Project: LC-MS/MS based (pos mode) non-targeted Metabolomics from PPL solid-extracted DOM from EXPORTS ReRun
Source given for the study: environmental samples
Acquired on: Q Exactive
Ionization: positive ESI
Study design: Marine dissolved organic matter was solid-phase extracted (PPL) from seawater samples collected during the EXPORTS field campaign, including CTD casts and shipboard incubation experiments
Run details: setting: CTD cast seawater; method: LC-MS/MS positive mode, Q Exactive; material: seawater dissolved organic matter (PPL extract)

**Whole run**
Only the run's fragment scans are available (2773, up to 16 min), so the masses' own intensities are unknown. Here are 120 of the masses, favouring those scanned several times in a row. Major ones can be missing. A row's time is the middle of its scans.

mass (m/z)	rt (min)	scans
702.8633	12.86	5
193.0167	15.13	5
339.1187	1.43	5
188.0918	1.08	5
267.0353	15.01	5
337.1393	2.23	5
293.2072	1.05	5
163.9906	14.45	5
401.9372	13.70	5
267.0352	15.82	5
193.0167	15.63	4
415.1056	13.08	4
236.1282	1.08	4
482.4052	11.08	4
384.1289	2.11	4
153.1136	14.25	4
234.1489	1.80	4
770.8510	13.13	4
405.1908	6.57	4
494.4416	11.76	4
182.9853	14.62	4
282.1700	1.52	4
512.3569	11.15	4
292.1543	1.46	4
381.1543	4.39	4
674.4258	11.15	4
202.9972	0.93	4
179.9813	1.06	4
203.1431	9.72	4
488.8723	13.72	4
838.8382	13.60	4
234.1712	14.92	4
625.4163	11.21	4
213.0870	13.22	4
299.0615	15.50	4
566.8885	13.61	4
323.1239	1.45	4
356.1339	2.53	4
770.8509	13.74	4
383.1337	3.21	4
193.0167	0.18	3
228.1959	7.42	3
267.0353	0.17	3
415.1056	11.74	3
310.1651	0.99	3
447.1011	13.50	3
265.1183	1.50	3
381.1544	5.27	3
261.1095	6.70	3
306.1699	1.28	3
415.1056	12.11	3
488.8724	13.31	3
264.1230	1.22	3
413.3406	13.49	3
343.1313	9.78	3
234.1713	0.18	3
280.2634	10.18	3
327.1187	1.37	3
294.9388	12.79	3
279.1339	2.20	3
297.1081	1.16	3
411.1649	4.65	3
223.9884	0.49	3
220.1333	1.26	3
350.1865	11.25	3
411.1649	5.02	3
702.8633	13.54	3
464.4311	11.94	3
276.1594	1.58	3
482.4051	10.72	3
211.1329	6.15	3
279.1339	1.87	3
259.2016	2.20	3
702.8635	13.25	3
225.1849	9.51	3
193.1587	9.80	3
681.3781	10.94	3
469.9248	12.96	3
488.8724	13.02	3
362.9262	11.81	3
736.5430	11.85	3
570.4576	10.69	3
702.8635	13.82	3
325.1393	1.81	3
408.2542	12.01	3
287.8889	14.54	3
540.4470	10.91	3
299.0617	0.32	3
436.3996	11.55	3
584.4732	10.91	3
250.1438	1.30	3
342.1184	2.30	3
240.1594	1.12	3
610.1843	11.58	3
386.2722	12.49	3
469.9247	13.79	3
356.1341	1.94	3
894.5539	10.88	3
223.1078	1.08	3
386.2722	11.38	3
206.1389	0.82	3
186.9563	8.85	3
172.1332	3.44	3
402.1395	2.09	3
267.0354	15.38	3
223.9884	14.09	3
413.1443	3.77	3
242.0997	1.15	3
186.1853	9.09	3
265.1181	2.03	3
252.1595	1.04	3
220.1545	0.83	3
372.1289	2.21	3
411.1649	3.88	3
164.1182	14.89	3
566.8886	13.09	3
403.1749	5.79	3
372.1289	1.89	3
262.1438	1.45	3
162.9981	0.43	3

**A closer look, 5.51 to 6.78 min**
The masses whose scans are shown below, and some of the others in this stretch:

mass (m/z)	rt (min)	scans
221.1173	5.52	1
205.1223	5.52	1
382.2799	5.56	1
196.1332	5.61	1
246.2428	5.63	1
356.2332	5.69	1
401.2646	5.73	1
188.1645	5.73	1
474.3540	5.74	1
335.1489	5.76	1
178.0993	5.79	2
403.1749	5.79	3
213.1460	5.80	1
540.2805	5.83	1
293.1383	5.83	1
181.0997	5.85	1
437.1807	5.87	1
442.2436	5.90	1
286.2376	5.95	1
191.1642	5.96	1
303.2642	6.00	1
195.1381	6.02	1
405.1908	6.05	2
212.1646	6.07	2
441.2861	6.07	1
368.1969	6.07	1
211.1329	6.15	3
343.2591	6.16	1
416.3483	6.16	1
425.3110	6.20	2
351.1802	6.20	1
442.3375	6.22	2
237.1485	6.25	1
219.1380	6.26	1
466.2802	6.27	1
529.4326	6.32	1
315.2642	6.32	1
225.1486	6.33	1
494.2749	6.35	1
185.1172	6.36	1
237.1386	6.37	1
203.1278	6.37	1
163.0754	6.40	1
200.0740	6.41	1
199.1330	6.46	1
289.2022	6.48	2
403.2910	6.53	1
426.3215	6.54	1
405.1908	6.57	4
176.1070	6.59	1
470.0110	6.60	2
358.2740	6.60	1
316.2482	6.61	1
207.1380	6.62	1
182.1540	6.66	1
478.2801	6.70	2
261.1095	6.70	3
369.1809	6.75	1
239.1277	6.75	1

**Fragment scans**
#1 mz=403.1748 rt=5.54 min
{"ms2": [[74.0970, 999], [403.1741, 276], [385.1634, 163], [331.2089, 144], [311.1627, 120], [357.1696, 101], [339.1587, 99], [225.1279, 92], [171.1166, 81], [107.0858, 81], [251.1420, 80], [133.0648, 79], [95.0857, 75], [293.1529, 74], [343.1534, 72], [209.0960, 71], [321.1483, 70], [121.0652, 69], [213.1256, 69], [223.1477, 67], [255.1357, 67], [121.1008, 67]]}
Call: Best ion formula, uncertain: C22H27O7+.

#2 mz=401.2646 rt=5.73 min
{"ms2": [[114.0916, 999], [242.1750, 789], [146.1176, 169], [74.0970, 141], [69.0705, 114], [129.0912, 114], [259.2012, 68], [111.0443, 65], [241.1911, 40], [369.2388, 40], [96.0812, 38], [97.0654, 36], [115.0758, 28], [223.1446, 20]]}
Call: [M+H]+ of C20H36N2O6; a weak lead is COC(=O)CCCCCNC(=O)CCCCC(=O)NCCCCCC(=O)OC or something close to it. Likely class: Fatty Acyls.
Peak formulas, by exact mass: 242.1750: C13H24NO3+ (C7H13NO3 lost) | 241.1911: C13H25N2O2+ (C7H12O4 lost) | 146.1176: C7H16NO2+ | 129.0912: C7H13O2+ | 114.0916: C6H12NO+ | 111.0443: C6H7O2+ | 74.0970: C4H12N+ | 69.0705: C5H9+

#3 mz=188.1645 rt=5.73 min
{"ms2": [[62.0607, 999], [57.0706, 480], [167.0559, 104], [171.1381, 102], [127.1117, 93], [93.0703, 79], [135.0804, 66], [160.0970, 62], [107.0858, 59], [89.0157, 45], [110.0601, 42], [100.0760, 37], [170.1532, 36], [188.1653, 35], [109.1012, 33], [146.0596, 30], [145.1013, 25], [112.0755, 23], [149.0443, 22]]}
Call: [M+H]+ of C10H21NO2; best candidate, uncertain: NAE 8:0, CCCCCCCC(=O)NCCO. Likely class: Organonitrogen compounds.
Peak formulas, by exact mass: 188.1653: precursor | 171.1381: C10H19O2+ (NH3 lost) | 127.1117: C8H15O+ (C2H7NO lost) | 107.0858: C8H11+ | 93.0703: C7H9+ | 62.0607: C2H8NO+ (C8H14O lost) | 57.0706: C4H9+ (C6H13NO2 lost)
Candidates for C10H21NO2 [M+H]+, with the chance of each: NAE 8:0, CCCCCCCC(=O)NCCO 0.65 | none of these 0.35

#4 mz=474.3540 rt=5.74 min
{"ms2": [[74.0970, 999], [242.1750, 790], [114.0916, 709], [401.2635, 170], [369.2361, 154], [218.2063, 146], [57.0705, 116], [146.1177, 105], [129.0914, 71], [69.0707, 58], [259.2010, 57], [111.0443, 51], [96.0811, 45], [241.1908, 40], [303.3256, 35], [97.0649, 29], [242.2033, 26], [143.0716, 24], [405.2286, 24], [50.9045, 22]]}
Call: Likely formula C24H44N2O6 ([M+NH4]+, ion C24H48N3O6+).
Peak formulas, by exact mass: 242.1750: C13H24NO3+ | 241.1908: C13H25N2O2+ | 146.1177: C7H16NO2+ | 129.0914: C7H13O2+ | 114.0916: C6H12NO+ | 111.0443: C6H7O2+ | 96.0811: C6H10N+ | 74.0970: C4H12N+ | 69.0707: C5H9+ | 57.0705: C4H9+

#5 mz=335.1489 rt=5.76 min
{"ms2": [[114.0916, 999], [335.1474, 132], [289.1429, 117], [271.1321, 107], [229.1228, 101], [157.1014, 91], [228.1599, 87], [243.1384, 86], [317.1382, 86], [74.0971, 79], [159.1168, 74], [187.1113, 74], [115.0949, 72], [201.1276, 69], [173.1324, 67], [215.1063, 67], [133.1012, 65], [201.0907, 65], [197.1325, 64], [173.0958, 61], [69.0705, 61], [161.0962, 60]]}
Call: Composition C18H23O6+; not identified further. Some main peaks are unassigned, so the spectrum may be mixed.

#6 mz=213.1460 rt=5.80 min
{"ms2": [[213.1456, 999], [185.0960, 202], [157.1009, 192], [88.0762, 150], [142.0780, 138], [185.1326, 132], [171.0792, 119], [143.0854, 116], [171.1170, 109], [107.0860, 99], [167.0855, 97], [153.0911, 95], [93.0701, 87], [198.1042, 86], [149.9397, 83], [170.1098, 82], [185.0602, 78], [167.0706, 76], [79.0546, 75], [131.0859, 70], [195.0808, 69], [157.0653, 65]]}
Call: Composition C10H22NaO3+; not identified further. This ion alone may not settle the call.

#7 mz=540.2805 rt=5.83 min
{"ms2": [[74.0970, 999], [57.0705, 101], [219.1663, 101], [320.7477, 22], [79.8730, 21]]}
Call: Small ions: 74.0970 C4H12N+, 57.0705 C4H9+.

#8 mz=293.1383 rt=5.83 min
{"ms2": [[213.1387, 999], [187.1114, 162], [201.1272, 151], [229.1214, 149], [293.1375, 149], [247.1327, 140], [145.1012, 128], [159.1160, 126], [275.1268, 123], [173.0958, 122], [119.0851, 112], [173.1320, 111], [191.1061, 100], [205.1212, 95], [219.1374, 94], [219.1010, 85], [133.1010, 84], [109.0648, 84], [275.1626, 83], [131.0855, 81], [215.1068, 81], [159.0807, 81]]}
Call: Composition C16H21O5+; not identified further. A better scan would help confirm this.

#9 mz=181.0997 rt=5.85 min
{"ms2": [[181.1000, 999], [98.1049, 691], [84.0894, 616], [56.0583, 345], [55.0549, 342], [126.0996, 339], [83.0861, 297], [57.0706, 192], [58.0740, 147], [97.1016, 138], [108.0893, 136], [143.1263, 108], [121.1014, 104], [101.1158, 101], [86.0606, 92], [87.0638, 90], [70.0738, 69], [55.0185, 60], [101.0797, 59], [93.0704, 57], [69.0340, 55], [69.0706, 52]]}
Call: Small ions: 93.0704 C7H9+, 86.0606 C4H8NO+, 83.0861 C6H11+.

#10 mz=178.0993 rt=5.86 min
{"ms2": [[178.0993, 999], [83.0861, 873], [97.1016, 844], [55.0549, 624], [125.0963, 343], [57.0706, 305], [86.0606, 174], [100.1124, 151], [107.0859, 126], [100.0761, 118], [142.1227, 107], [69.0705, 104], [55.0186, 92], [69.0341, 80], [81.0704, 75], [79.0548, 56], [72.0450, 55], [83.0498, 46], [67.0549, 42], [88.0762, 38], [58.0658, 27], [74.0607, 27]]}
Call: Likely formula C8H16ClNO ([M+H]+, ion C8H17ClNO+).
Peak formulas, by exact mass: 178.0993: precursor | 142.1227: C8H16NO+ (HCl lost) | 100.1124: C6H14N+ (C2H3ClO lost) | 100.0761: C5H10NO+ (C3H7Cl lost) | 97.1016: C7H13+ (CH4ClNO lost) | 88.0762: C4H10NO+ (C4H7Cl lost) | 86.0606: C4H8NO+ (C4H9Cl lost) | 83.0861: C6H11+ (C2H6ClNO lost) | 83.0498: C5H7O+ | 81.0704: C6H9+ | 79.0548: C6H7+ | 72.0450: C3H6NO+ (C5H11Cl lost) | 69.0705: C5H9+ (C3H8ClNO lost) | 69.0341: C4H5O+ | 67.0549: C5H7+ | 57.0706: C4H9+ (C4H8ClNO lost) | 55.0549: C4H7+ (C4H10ClNO lost) | 55.0186: C3H3O+
Candidates for C8H16ClNO [M+H]+, with the chance of each: 8-chlorooctanamide, NC(=O)CCCCCCCCl 0.34 | 3-chlorooctanamide, CCCCCC(Cl)CC(N)=O 0.06 | none of these 0.60

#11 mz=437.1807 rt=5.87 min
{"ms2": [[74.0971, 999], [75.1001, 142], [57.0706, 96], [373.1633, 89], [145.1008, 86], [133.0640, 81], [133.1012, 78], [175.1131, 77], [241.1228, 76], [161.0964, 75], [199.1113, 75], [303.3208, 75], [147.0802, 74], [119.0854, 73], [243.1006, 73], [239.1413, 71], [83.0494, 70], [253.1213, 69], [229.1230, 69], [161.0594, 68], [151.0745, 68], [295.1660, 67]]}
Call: Best ion formula, uncertain: C22H29O9+. A better scan would help confirm this. Some main peaks are unassigned, so the spectrum may be mixed.

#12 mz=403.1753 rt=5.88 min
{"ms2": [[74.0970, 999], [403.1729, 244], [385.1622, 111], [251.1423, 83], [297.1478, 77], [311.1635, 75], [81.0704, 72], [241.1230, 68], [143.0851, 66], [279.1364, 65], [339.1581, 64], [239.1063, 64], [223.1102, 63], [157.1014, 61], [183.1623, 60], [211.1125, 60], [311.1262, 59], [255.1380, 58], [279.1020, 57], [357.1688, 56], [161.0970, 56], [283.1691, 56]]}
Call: Composition C22H27O7+; not identified further. A better scan would help confirm this. Some main peaks are unassigned, so the spectrum may be mixed.

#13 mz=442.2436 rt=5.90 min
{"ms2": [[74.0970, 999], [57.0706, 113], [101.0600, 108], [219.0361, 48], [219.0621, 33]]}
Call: Best ion formula, uncertain: C22H36NO8+.
Peak formulas, by exact mass: 101.0600: C5H9O2+ | 57.0706: C4H9+

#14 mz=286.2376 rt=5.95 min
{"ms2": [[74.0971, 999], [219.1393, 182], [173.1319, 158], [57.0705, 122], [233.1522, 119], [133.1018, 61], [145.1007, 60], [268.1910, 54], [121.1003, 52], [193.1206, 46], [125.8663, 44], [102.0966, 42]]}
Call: Likely formula C16H31NO3 ([M+H]+, ion C16H32NO3+). A better scan would help confirm this.
Peak formulas, by exact mass: 145.1007: C11H13+ | 133.1018: C10H13+ | 74.0971: C4H12N+ | 57.0705: C4H9+

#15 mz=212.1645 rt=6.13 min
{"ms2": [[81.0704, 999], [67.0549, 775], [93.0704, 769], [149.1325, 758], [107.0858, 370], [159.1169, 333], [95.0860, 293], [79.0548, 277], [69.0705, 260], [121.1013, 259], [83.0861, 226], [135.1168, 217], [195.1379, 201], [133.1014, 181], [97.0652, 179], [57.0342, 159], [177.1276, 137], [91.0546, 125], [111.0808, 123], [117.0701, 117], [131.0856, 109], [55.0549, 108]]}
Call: Composition C12H22NO2+; not identified further.
Peak formulas, by exact mass: 195.1379: C12H19O2+ (NH3 lost) | 177.1276: C12H17O+ (H2O + NH3 lost) | 159.1169: C12H15+ (2 H2O + NH3 lost) | 149.1325: C11H17+ (CH5NO2 lost) | 135.1168: C10H15+ (C2H7NO2 lost) | 133.1014: C10H13+ | 131.0856: C10H11+ | 121.1013: C9H13+ (C3H9NO2 lost) | 117.0701: C9H9+ | 111.0808: C7H11O+ (C5H11NO lost) | 107.0858: C8H11+ (C4H11NO2 lost) | 97.0652: C6H9O+ (C6H13NO lost) | 95.0860: C7H11+ (C5H11NO2 lost) | 93.0704: C7H9+ (C5H13NO2 lost) | 91.0546: C7H7+ | 83.0861: C6H11+ (C6H11NO2 lost) | 81.0704: C6H9+ (C6H13NO2 lost) | 79.0548: C6H7+ (C6H15NO2 lost) | 69.0705: C5H9+ (C7H13NO2 lost) | 67.0549: C5H7+ (C7H15NO2 lost) | 57.0342: C3H5O+ (C9H17NO lost) | 55.0549: C4H7+ (C8H15NO2 lost)

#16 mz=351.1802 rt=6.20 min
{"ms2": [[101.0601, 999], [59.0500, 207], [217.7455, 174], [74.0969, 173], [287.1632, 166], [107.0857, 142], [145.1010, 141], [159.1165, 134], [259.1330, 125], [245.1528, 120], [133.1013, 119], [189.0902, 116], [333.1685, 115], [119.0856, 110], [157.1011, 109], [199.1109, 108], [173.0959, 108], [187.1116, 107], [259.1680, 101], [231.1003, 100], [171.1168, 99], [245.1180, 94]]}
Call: Composition C19H27O6+; not identified further.
Peak formulas, by exact mass: 259.1330: C16H19O3+ (C3H8O3 lost) | 245.1180: C15H17O3+ (C4H10O3 lost) | 187.1116: C13H15O+ (C6H12O5 lost) | 173.0959: C12H13O+ (C7H14O5 lost) | 171.1168: C13H15+ (C6H12O6 lost) | 159.1165: C12H15+ (C7H12O6 lost) | 157.1011: C12H13+ (C7H14O6 lost) | 145.1010: C11H13+ | 133.1013: C10H13+ | 119.0856: C9H11+ | 107.0857: C8H11+ | 101.0601: C5H9O2+ | 59.0500: C3H7O+

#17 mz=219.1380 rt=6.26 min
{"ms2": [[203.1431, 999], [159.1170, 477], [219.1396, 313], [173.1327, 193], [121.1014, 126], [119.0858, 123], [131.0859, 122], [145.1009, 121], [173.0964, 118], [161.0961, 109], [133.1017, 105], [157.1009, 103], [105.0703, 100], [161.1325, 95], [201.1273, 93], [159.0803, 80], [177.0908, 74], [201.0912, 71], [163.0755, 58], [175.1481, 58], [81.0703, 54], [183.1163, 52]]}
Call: Composition C14H19O2+; not identified further.
Peak formulas, by exact mass: 219.1396: precursor | 201.1273: C14H17O+ (H2O lost) | 177.0908: C11H13O2+ (C3H6 lost) | 175.1481: C13H19+ (CO2 lost) | 173.1327: C13H17+ (CH2O2 lost) | 173.0964: C12H13O+ (C2H6O lost) | 163.0755: C10H11O2+ (C4H8 lost) | 161.1325: C12H17+ (C2H2O2 lost) | 161.0961: C11H13O+ (C3H6O lost) | 159.1170: C12H15+ (C2H4O2 lost) | 159.0803: C11H11O+ (C3H8O lost) | 157.1009: C12H13+ (C2H6O2 lost) | 145.1009: C11H13+ (C3H6O2 lost) | 133.1017: C10H13+ (C4H6O2 lost) | 131.0859: C10H11+ (C4H8O2 lost) | 121.1014: C9H13+ (C5H6O2 lost) | 119.0858: C9H11+ (C5H8O2 lost) | 105.0703: C8H9+ (C6H10O2 lost) | 81.0703: C6H9+ (C8H10O2 lost)

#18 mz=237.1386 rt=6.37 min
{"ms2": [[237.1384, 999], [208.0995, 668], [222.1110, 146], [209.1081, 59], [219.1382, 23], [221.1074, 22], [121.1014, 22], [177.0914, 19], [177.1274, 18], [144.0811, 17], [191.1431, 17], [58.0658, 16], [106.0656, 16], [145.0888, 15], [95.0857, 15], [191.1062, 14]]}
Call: Likely formula C16H16N2 ([M+H]+, ion C16H17N2+).
Peak formulas, by exact mass: 237.1384: precursor | 209.1081: C14H13N2+ (C2H4 lost) | 208.0995: C14H12N2+•

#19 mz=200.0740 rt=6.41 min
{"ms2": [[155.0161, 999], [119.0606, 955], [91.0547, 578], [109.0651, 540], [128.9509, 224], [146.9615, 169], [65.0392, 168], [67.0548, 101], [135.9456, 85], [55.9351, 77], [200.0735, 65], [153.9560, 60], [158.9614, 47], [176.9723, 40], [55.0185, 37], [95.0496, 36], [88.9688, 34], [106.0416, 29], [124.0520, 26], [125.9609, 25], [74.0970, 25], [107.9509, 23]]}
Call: Composition C9H14NO2S+; not identified further. Likely class: Benzene and substituted derivatives.
Peak formulas, by exact mass: 200.0735: precursor | 155.0161: C7H7O2S+ (C2H7N lost) | 109.0651: C7H9O+ (C2H5NOS lost) | 91.0547: C7H7+ (C2H7NO2S lost) | 67.0548: C5H7+ (C4H7NO2S lost) | 65.0392: C5H5+ (C4H9NO2S lost)

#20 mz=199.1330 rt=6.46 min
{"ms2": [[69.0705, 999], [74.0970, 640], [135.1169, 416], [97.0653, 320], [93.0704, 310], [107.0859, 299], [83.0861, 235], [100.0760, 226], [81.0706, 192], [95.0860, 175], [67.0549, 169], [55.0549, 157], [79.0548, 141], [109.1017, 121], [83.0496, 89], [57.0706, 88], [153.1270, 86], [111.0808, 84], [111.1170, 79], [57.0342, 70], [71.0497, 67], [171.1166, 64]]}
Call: Composition C11H19O3+; not identified further.
Peak formulas, by exact mass: 153.1270: C10H17O+ (CH2O2 lost) | 135.1169: C10H15+ (CH2O2 + H2O lost) | 111.1170: C8H15+ (C3H4O3 lost) | 111.0808: C7H11O+ (C4H8O2 lost) | 109.1017: C8H13+ (C3H6O3 lost) | 107.0859: C8H11+ (C3H8O3 lost) | 97.0653: C6H9O+ (C5H10O2 lost) | 95.0860: C7H11+ (C4H8O3 lost) | 93.0704: C7H9+ (C4H10O3 lost) | 83.0861: C6H11+ (C5H8O3 lost) | 83.0496: C5H7O+ (C6H12O2 lost) | 81.0706: C6H9+ (C5H10O3 lost) | 79.0548: C6H7+ (C5H12O3 lost) | 71.0497: C4H7O+ (C7H12O2 lost) | 69.0705: C5H9+ (C6H10O3 lost) | 67.0549: C5H7+ (C6H12O3 lost) | 57.0706: C4H9+ (C7H10O3 lost) | 57.0342: C3H5O+ (C8H14O2 lost) | 55.0549: C4H7+ (C7H12O3 lost)

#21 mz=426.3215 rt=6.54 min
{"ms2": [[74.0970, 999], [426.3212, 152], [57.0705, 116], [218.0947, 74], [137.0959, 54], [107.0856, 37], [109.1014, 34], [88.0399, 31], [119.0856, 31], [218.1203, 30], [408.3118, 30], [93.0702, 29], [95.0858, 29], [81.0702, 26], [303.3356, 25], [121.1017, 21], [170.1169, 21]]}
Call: Composition C24H44NO5+; not identified further.
Peak formulas, by exact mass: 426.3212: precursor | 137.0959: C9H13O+ | 57.0705: C4H9+

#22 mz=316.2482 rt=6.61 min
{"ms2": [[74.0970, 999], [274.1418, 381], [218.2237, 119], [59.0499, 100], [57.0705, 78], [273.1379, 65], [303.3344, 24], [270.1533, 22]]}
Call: Best ion formula, uncertain: C17H34NO4+.
Peak formulas, by exact mass: 74.0970: C4H12N+ | 59.0499: C3H7O+ | 57.0705: C4H9+

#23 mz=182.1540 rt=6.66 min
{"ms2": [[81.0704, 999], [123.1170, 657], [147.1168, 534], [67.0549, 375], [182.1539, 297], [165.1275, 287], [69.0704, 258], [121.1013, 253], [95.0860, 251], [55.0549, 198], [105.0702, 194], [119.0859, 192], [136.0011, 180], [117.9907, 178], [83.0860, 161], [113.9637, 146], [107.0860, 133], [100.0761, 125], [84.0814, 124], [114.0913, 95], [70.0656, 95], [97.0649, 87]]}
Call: Composition C11H20NO+; not identified further.
Peak formulas, by exact mass: 182.1539: precursor | 165.1275: C11H17O+ (NH3 lost) | 147.1168: C11H15+ (H2O + NH3 lost) | 123.1170: C9H15+ (C2H5NO lost) | 121.1013: C9H13+ (C2H7NO lost) | 119.0859: C9H11+ | 114.0913: C6H12NO+ (C5H8 lost) | 107.0860: C8H11+ (C3H9NO lost) | 105.0702: C8H9+ | 100.0761: C5H10NO+ (C6H10 lost) | 97.0649: C6H9O+ (C5H11N lost) | 95.0860: C7H11+ (C4H9NO lost) | 84.0814: C5H10N+ (C6H10O lost) | 83.0860: C6H11+ (C5H9NO lost) | 81.0704: C6H9+ (C5H11NO lost) | 70.0656: C4H8N+ (C7H12O lost) | 69.0704: C5H9+ (C6H11NO lost) | 67.0549: C5H7+ (C6H13NO lost) | 55.0549: C4H7+ (C7H13NO lost)

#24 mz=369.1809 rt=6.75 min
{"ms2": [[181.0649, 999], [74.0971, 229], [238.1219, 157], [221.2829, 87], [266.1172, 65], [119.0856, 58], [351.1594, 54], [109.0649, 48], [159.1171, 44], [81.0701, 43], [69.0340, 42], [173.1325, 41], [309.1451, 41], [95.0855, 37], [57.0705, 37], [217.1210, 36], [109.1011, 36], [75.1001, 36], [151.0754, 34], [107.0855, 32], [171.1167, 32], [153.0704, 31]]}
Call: Likely formula C21H24N2O4 ([M+H]+, ion C21H25N2O4+).
Peak formulas, by exact mass: 181.0649: C13H9O+ (C8H16N2O3 lost) | 173.1325: C13H17+ (C8H8N2O4 lost) | 159.1171: C12H15+ | 119.0856: C9H11+ | 109.0649: C7H9O+ | 81.0701: C6H9+ | 74.0971: C4H12N+ | 69.0340: C4H5O+

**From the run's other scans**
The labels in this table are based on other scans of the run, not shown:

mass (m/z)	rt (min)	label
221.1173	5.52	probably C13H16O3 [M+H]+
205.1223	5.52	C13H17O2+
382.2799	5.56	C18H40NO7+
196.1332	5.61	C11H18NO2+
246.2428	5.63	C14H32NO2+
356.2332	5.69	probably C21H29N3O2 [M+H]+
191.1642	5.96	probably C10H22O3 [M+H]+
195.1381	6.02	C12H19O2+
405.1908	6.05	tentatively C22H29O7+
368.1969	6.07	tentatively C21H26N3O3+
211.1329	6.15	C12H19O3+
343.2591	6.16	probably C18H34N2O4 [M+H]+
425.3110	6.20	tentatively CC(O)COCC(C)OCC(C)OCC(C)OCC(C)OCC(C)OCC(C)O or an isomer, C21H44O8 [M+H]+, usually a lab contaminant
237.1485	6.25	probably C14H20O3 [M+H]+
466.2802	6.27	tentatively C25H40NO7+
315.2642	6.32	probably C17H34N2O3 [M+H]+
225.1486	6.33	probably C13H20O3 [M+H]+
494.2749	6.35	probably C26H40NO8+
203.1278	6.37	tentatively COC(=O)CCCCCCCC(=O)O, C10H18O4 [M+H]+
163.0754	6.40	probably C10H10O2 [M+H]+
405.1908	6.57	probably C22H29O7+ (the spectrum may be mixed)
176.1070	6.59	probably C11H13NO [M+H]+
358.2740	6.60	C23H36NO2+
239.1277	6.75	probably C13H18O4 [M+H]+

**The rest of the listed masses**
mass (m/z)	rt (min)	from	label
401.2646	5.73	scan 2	tentatively COC(=O)CCCCCNC(=O)CCCCC(=O)NCCCCCC(=O)OC or an isomer, C20H36N2O6 [M+H]+, usually a lab contaminant
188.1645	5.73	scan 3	tentatively NAE 8:0, C10H21NO2 [M+H]+
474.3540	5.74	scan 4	probably C24H44N2O6 [M+NH4]+
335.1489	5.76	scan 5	probably C18H23O6+ (the spectrum may be mixed)
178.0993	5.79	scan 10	probably C8H16ClNO [M+H]+
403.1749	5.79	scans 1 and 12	tentatively C22H27O7+
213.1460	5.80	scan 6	probably C10H22NaO3+
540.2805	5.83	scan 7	unassigned
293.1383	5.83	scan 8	probably C16H21O5+
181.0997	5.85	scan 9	unassigned
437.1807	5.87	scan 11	tentatively C22H29O9+ (the spectrum may be mixed)
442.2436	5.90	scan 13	tentatively C22H36NO8+
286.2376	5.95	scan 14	probably C16H31NO3 [M+H]+
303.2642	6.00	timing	probably [M+NH4]+ of the molecule that gives 286.2376 (C16H31NO3)
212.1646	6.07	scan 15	C12H22NO2+
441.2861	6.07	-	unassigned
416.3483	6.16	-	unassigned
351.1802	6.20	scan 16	C19H27O6+
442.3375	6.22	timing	probably [M+NH4]+ of the molecule that gives 425.3110 (tentatively CC(O)COCC(C)OCC(C)OCC(C)OCC(C)OCC(C)OCC(C)O or an isomer), usually a lab contaminant
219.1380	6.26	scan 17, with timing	probably [M+H-H2O]+ of the molecule that gives 237.1485 (C14H20O3)
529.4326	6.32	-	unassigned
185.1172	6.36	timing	probably [M+H-H2O]+ of the molecule that gives 203.1278 (tentatively COC(=O)CCCCCCCC(=O)O)
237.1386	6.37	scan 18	probably C16H16N2 [M+H]+
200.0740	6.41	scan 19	C9H14NO2S+
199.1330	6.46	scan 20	C11H19O3+
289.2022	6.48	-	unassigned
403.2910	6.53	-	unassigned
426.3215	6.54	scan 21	C24H44NO5+
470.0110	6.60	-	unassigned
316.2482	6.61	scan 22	tentatively C17H34NO4+
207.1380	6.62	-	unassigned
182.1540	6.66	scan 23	C11H20NO+
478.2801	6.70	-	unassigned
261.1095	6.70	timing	probably [M+Na]+ of the molecule that gives 239.1277 (C13H18O4)
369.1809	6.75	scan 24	probably C21H24N2O4 [M+H]+

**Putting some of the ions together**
- At 5.95 min, 2 masses probably come from one molecule, C16H31NO3: 286.2376 [M+H]+ and 303.2642 [M+NH4]+.
- At 6.20 min, 2 masses probably come from one molecule, tentatively CC(O)COCC(C)OCC(C)OCC(C)OCC(C)OCC(C)OCC(C)O or an isomer (C21H44O8), usually a lab contaminant: 425.3110 [M+H]+ and 442.3375 [M+NH4]+.
- At 6.25 min, 2 masses probably come from one molecule, C14H20O3: 237.1485 [M+H]+ and 219.1380 [M+H-H2O]+.
- At 6.37 min, 2 masses probably come from one molecule, tentatively COC(=O)CCCCCCCC(=O)O (C10H18O4): 203.1278 [M+H]+ and 185.1172 [M+H-H2O]+.
- At 6.75 min, 2 masses probably come from one molecule, C13H18O4: 239.1277 [M+H]+ and 261.1095 [M+Na]+.